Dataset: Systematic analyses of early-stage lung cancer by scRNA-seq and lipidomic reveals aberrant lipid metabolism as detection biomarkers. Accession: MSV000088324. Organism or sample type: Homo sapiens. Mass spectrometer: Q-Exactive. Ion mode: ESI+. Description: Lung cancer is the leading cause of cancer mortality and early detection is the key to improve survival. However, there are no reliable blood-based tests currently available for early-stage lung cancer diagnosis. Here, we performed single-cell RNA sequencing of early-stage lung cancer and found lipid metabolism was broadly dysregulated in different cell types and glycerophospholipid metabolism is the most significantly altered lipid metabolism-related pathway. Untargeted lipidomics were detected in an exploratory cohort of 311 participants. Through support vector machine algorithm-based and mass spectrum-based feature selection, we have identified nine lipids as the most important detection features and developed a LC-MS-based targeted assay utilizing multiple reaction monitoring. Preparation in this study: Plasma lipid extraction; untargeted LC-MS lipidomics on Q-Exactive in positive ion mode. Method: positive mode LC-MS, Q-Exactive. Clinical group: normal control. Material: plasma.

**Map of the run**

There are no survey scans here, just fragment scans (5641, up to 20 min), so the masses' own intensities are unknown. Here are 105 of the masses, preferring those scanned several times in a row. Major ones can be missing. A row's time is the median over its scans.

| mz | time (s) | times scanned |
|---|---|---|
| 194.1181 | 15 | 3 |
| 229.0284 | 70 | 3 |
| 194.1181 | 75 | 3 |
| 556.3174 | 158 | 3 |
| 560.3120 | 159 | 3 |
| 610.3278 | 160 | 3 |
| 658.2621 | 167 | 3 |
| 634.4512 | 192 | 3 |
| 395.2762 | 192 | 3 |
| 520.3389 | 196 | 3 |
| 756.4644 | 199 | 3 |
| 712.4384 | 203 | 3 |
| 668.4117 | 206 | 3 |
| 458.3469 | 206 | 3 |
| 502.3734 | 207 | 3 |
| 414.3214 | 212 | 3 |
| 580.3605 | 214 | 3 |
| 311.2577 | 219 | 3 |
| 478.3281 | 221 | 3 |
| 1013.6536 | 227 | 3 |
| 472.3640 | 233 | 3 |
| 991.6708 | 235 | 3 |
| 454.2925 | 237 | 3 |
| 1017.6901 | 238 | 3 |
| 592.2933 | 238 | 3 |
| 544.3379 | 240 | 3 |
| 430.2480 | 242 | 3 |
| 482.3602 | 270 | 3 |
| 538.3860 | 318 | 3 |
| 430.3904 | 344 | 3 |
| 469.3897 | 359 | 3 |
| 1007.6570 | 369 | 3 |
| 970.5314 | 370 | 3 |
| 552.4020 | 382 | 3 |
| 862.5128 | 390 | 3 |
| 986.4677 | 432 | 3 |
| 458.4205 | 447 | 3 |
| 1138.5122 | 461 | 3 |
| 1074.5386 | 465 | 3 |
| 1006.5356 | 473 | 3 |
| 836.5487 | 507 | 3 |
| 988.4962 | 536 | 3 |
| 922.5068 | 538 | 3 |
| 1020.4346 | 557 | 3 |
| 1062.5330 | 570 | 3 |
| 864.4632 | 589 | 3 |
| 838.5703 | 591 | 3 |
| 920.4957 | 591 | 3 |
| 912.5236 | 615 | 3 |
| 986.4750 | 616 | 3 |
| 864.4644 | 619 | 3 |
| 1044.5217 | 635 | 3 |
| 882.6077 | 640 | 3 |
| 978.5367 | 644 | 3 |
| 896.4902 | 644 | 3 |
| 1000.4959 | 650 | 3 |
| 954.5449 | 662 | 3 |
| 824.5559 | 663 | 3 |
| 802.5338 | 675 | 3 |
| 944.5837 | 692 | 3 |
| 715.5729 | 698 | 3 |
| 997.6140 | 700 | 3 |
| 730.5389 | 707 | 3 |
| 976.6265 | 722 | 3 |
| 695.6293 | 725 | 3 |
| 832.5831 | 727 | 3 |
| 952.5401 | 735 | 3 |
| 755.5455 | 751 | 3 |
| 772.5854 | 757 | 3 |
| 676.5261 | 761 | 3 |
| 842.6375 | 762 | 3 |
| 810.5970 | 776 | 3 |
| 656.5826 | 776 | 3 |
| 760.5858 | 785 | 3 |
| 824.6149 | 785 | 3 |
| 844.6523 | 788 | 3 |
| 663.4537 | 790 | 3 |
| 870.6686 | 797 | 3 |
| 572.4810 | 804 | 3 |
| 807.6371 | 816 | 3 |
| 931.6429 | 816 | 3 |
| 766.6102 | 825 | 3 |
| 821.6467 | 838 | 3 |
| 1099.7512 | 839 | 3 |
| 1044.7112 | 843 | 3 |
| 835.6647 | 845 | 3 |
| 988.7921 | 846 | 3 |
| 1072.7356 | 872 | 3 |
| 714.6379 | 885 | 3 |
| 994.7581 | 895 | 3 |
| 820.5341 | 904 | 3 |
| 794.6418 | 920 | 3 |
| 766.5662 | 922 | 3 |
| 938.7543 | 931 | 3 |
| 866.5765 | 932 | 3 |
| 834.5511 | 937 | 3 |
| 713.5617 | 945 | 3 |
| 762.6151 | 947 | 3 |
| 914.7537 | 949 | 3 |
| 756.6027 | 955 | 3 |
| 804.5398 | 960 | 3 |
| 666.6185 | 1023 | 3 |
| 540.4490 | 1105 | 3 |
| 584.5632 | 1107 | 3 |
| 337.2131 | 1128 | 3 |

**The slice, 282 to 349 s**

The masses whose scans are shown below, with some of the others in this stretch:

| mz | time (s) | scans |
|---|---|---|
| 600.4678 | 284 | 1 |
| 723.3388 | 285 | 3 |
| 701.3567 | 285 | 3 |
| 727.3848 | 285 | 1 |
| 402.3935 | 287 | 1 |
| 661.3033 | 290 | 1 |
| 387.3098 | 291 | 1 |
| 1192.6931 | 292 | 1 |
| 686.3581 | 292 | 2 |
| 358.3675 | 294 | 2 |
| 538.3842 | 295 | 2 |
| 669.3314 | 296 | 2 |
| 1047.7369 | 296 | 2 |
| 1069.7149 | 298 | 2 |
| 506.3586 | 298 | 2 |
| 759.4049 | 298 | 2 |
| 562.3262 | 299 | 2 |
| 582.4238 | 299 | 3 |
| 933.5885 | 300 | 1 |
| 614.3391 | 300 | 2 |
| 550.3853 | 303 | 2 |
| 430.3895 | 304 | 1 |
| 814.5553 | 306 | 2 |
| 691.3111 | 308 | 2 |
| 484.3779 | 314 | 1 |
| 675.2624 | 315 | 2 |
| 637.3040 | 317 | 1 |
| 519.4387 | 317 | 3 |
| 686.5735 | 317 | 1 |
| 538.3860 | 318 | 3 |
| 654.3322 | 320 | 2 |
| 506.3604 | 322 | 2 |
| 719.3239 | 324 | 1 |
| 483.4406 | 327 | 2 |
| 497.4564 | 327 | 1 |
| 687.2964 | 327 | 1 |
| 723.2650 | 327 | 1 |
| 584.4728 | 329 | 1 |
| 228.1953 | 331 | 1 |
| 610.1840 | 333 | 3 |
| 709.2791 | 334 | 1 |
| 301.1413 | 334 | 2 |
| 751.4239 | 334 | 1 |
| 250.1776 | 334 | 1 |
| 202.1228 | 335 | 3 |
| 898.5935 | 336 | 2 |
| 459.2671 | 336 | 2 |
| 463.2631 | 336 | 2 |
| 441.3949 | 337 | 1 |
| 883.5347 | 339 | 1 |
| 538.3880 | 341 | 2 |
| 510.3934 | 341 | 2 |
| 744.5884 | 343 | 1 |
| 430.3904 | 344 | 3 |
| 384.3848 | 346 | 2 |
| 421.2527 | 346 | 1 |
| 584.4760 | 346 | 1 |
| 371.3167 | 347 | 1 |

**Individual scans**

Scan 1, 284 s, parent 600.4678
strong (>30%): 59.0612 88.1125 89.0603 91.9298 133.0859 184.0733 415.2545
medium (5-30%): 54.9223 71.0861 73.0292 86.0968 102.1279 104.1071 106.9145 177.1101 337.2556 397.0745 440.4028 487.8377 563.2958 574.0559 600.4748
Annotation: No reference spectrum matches. No formula scored well. Fragments with one fitting formula: 104.1071 C5H14NO+, 102.1279 C6H16N+, 89.0603 C4H9O2+, 88.1125 C5H14N+, 86.0968 C5H12N+, 73.0292 C3H5O2+, 71.0861 C5H11+, 59.0612 C2H7N2+.

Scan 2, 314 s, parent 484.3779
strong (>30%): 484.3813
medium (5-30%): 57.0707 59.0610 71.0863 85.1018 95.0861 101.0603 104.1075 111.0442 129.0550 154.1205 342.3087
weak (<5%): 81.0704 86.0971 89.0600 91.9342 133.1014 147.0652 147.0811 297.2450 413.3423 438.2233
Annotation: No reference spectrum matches. No formula scored well. Fragments with one fitting formula: 133.1014 C10H13+, 104.1075 C5H14NO+, 95.0861 C7H11+, 89.0600 C4H9O2+, 86.0971 C5H12N+, 85.1018 C6H13+, 81.0704 C6H9+, 71.0863 C5H11+, 59.0610 C2H7N2+, 57.0707 C4H9+.

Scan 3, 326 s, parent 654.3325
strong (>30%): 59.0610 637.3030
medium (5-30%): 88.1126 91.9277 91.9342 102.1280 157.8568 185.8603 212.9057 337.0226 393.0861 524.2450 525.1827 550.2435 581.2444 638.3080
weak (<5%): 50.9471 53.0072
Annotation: Tentative composition C33H54NO8P2+. This scan alone may not settle the call.

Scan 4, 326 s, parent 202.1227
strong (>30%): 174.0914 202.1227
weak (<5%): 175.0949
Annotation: Tentatively 6-ethoxy-2,4-dimethylquinoline, CCOc1ccc2nc(C)cc(C)c2c1 (C13H15NO, [M+H]+). Class: Quinolines and derivatives.
Candidates for C13H15NO [M+H]+, with the chance of each: 0.67 6-ethoxy-2,4-dimethylquinoline, CCOc1ccc2nc(C)cc(C)c2c1; 0.33 none of these
Peaks: 202.1227 C13H16NO+ precursor; 174.0914 C11H12NO+ (C2H4 lost)

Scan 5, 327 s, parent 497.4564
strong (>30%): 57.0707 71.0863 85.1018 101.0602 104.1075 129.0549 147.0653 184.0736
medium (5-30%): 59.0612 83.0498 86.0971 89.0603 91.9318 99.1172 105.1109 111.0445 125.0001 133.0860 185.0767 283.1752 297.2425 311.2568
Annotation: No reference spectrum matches. No formula scored well. Fragments with one fitting formula: 104.1075 C5H14NO+, 99.1172 C7H15+, 89.0603 C4H9O2+, 86.0971 C5H12N+, 85.1018 C6H13+, 71.0863 C5H11+, 59.0612 C2H7N2+, 57.0707 C4H9+.

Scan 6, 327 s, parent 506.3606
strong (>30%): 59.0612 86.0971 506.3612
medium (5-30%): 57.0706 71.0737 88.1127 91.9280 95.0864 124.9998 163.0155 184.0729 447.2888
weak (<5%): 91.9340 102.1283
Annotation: Tentative composition C26H53NO6P+. Class: Glycerophospholipids. This scan alone may not settle the call.
Peaks: 506.3612 C26H53NO6P+ precursor; 447.2888 C23H44O6P+ (C3H9N lost); 163.0155 C5H8O4P+; 124.9998 C2H6O4P+; 102.1283 C6H16N+; 95.0864 C7H11+; 88.1127 C5H14N+; 86.0971 C5H12N+; 57.0706 C4H9+

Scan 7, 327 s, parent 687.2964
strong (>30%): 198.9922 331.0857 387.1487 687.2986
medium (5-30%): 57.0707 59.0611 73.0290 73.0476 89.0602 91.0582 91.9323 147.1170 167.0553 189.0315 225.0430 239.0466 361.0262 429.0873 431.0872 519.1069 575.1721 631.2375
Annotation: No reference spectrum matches. No formula scored well. Mass differences fit C4H8 to 631.2375. Fragments with one fitting formula: 147.1170 C11H15+, 89.0602 C4H9O2+, 73.0290 C3H5O2+, 59.0611 C2H7N2+, 57.0707 C4H9+.

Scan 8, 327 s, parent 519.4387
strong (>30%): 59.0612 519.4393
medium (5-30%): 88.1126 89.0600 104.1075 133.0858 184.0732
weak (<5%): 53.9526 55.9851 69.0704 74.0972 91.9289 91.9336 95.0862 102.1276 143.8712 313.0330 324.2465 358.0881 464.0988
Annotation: Ion formula C31H60NaO4+; adduct and structure open. Another ion of the same compound would help confirm this.

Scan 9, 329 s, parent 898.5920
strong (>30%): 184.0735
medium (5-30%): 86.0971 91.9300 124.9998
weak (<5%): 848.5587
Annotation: Likely the lipid PC 44:10;O (C52H84NO9P, [M+H]+).
Peaks: 848.5587 C51H79NO7P+; 124.9998 C2H6O4P+; 86.0971 C5H12N+

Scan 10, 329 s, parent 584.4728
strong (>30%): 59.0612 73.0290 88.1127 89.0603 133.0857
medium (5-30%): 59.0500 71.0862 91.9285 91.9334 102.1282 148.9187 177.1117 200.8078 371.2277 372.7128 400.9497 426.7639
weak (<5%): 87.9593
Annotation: Tentative composition C30H66NO9+. This spectrum alone may not be enough to confirm it.
Peaks: 371.2277 C16H35O9+; 177.1117 C8H17O4+; 133.0857 C6H13O3+; 89.0603 C4H9O2+; 73.0290 C3H5O2+; 71.0862 C5H11+; 59.0500 C3H7O+

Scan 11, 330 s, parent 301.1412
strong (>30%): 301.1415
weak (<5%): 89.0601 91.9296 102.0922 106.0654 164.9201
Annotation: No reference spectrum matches. No formula scored well. Fragments with one fitting formula: 106.0654 C7H8N+, 89.0601 C4H9O2+.

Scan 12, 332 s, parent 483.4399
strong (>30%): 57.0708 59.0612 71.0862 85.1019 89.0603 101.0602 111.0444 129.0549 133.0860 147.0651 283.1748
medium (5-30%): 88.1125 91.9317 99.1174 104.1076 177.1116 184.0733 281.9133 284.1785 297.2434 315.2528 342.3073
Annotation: Likely formula C30H58O4 ([M+H]+, ion C30H59O4+). Class: Fatty Acyls. This scan alone may not settle the call.
Candidates for C30H58O4 [M+H]+, with the chance of each: 0.15 bis(10-methylundecyl) hexanedioate, CC(C)CCCCCCCCCOC(=O)CCCCC(=O)OCCCCCCCCCC(C)C; 0.14 didodecyl hexanedioate, CCCCCCCCCCCCOC(=O)CCCCC(=O)OCCCCCCCCCCCC; 0.04 bis(2-ethyldecyl) hexanedioate, CCCCCCCCC(CC)COC(=O)CCCCC(=O)OCC(CC)CCCCCCCC; 0.04 bis(2-butyloctyl) hexanedioate, CCCCCCC(CCCC)COC(=O)CCCCC(=O)OCC(CCCC)CCCCCC; 0.63 none of these
Peaks: 315.2528 C18H35O4+ (C12H24 lost); 297.2434 C18H33O3+ (C12H26O lost); 147.0651 C6H11O4+; 129.0549 C6H9O3+; 111.0444 C6H7O2+; 101.0602 C5H9O2+; 99.1174 C7H15+; 85.1019 C6H13+; 71.0862 C5H11+; 57.0708 C4H9+

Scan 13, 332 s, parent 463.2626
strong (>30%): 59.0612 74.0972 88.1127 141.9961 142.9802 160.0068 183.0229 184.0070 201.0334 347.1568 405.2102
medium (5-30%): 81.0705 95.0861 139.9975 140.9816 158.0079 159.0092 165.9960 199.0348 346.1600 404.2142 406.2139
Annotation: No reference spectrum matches. Tentative formulas, best first: C25H39N2O4S+ 0.20. Fragments with one fitting formula: 95.0861 C7H11+, 88.1127 C5H14N+, 81.0705 C6H9+, 74.0972 C4H12N+, 59.0612 C2H7N2+.

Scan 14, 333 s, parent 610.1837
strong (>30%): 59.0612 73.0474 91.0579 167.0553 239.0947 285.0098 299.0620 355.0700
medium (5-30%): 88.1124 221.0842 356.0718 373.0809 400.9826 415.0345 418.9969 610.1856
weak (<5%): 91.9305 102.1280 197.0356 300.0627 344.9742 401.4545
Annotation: Reads as siloxane background ion.

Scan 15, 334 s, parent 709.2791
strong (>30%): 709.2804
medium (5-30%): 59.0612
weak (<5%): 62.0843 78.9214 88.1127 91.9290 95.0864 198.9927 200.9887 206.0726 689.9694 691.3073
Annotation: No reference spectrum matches. No formula scored well. Fragments with one fitting formula: 95.0864 C7H11+, 88.1127 C5H14N+, 59.0612 C2H7N2+.

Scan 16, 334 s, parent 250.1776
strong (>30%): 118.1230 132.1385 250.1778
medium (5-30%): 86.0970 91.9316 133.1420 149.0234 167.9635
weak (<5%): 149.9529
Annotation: Likely formula C13H25NO2 ([M+Na]+, ion C13H25NNaO2+). Another ion of the same compound would help confirm this.
Peaks: 250.1778 C13H25NNaO2+ precursor; 132.1385 C7H18NO+ (C6H7NaO lost); 118.1230 C6H16NO+ (C7H9NaO lost); 86.0970 C5H12N+ (C8H13NaO2 lost)

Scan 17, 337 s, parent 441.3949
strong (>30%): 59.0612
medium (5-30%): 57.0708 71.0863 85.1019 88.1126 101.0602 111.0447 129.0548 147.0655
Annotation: Likely formula C27H52O4 ([M+H]+, ion C27H53O4+). Class: Fatty Acyls.
Candidates for C27H52O4 [M+H]+, with the chance of each: 0.14 CCCCCCCCCCCCCOC(=O)CCCCC(=O)OCCCCCCCC (in silico); 0.86 none of these
Peaks: 147.0655 C6H11O4+; 129.0548 C6H9O3+; 111.0447 C6H7O2+; 101.0602 C5H9O2+; 85.1019 C6H13+; 71.0863 C5H11+; 57.0708 C4H9+

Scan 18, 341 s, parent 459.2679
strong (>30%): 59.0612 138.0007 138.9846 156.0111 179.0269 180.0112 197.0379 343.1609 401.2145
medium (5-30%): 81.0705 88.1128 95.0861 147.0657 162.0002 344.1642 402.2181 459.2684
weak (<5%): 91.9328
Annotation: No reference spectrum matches. Tentative formulas, best first: C26H39N2O3S+ 0.17. Fragments with one fitting formula: 95.0861 C7H11+, 88.1128 C5H14N+, 81.0705 C6H9+, 59.0612 C2H7N2+.

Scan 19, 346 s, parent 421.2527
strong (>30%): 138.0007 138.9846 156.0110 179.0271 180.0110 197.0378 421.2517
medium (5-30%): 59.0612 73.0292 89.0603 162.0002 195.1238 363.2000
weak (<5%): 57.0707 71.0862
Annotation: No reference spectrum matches. No formula scored well. Fragments with one fitting formula: 89.0603 C4H9O2+, 73.0292 C3H5O2+, 59.0612 C2H7N2+.

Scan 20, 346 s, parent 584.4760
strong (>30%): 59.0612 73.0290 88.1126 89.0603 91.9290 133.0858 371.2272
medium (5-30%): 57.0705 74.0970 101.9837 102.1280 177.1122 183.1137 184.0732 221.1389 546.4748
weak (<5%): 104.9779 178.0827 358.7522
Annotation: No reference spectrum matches. No formula scored well. Fragments with one fitting formula: 102.1280 C6H16N+, 89.0603 C4H9O2+, 88.1126 C5H14N+, 74.0970 C4H12N+, 73.0290 C3H5O2+, 59.0612 C2H7N2+, 57.0705 C4H9+.

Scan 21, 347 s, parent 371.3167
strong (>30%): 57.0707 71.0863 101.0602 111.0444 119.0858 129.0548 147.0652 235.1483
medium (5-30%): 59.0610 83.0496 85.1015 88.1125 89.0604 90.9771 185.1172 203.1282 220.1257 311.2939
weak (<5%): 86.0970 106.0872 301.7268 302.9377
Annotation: Tentatively Dioctyl adipate, CCCCCCCCOC(=O)CCCCC(=O)OCCCCCCCC or a related isomer (C22H42O4, [M+H]+). Class: Fatty Acyls.
Peaks: 311.2939 C20H39O2+ (C2H4O2 lost); 203.1282 C10H19O4+ (C12H24 lost); 185.1172 C10H17O3+ (C12H26O lost); 147.0652 C6H11O4+; 129.0548 C6H9O3+; 119.0858 C9H11+; 111.0444 C6H7O2+; 101.0602 C5H9O2+; 85.1015 C6H13+; 83.0496 C5H7O+; 71.0863 C5H11+; 57.0707 C4H9+

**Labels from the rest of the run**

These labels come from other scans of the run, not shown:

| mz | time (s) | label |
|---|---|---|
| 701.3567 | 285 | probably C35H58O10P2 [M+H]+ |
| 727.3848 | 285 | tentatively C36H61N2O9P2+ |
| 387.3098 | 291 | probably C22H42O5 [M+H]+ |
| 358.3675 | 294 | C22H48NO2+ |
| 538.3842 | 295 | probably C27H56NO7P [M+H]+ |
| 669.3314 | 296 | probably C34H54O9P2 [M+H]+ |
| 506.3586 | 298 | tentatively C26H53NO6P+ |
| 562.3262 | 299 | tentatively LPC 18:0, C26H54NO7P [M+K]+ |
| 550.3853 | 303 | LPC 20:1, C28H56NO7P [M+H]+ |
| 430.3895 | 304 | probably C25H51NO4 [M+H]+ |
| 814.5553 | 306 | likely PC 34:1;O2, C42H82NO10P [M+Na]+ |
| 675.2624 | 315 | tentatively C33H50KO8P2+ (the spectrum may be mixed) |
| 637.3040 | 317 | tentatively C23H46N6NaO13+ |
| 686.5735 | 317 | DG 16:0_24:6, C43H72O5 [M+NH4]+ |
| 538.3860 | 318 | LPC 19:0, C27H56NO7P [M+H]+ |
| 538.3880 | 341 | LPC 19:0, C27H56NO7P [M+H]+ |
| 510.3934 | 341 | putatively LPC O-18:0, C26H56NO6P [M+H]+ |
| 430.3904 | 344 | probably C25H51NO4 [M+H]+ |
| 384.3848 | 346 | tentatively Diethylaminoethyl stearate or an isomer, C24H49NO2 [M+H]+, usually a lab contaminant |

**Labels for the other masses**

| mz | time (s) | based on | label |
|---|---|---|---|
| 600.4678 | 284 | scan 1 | no label |
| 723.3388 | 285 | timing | probably [M+Na]+ of the molecule that gives 701.3567 (C35H58O10P2) |
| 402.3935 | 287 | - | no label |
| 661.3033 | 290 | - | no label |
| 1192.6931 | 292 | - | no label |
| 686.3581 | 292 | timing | probably [M+NH4]+ of the molecule that gives 669.3314 (C34H54O9P2) |
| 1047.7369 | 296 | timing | probably [2M+H]+ of the molecule that gives 562.3262 (tentatively LPC 18:0) |
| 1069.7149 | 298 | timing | probably [2M+Na]+ of the molecule that gives 562.3262 (tentatively LPC 18:0) |
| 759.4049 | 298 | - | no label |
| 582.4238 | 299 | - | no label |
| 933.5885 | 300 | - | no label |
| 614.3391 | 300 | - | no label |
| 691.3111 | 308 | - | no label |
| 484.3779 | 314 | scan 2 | no label |
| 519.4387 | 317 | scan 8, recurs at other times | probably C31H60NaO4+ (perhaps background, or a peak's tail) |
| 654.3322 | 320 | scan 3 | tentatively C33H54NO8P2+ |
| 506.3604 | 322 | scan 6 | tentatively C26H53NO6P+ |
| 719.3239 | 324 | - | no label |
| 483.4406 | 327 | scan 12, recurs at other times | probably C30H58O4 [M+H]+ (perhaps background, or a peak's tail) |
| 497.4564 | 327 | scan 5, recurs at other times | no label (perhaps background, or a peak's tail) |
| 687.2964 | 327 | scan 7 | no label |
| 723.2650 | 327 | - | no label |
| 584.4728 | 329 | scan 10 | tentatively C30H66NO9+ |
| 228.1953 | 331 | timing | probably [M+H]+ of the molecule that gives 250.1776 (C13H25NO2) |
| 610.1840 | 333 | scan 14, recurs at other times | probably a siloxane background ion (perhaps background, or a peak's tail) |
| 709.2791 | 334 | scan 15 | no label |
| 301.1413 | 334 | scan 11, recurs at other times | no label (perhaps background, or a peak's tail) |
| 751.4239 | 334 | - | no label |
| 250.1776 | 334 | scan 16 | probably C13H25NO2 [M+Na]+ |
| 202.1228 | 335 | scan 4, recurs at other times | tentatively 6-ethoxy-2,4-dimethylquinoline, C13H15NO [M+H]+ (perhaps background, or a peak's tail) |
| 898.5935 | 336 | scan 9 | likely PC 44:10;O, C52H84NO9P [M+H]+ |
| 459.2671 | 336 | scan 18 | no label |
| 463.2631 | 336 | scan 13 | no label |
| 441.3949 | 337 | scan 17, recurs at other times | probably C27H52O4 [M+H]+ (perhaps background, or a peak's tail) |
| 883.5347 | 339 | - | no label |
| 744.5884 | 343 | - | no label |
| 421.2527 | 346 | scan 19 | no label |
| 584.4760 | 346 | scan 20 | no label |
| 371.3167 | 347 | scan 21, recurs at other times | tentatively Dioctyl adipate or an isomer, C22H42O4 [M+H]+, usually a lab contaminant (perhaps background, or a peak's tail) |

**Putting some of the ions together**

- At 285 s, 2 masses probably come from one molecule, C35H58O10P2: 701.3567 [M+H]+ and 723.3388 [M+Na]+.
- At 296 s, 2 masses probably come from one molecule, C34H54O9P2: 669.3314 [M+H]+ and 686.3581 [M+NH4]+.
- At 299 s, 3 masses probably come from one molecule, tentatively LPC 18:0 (C26H54NO7P): 562.3262 [M+K]+, 1047.7369 [2M+H]+ and 1069.7149 [2M+Na]+.
- At 334 s, 2 masses probably come from one molecule, C13H25NO2: 250.1776 [M+Na]+ and 228.1953 [M+H]+.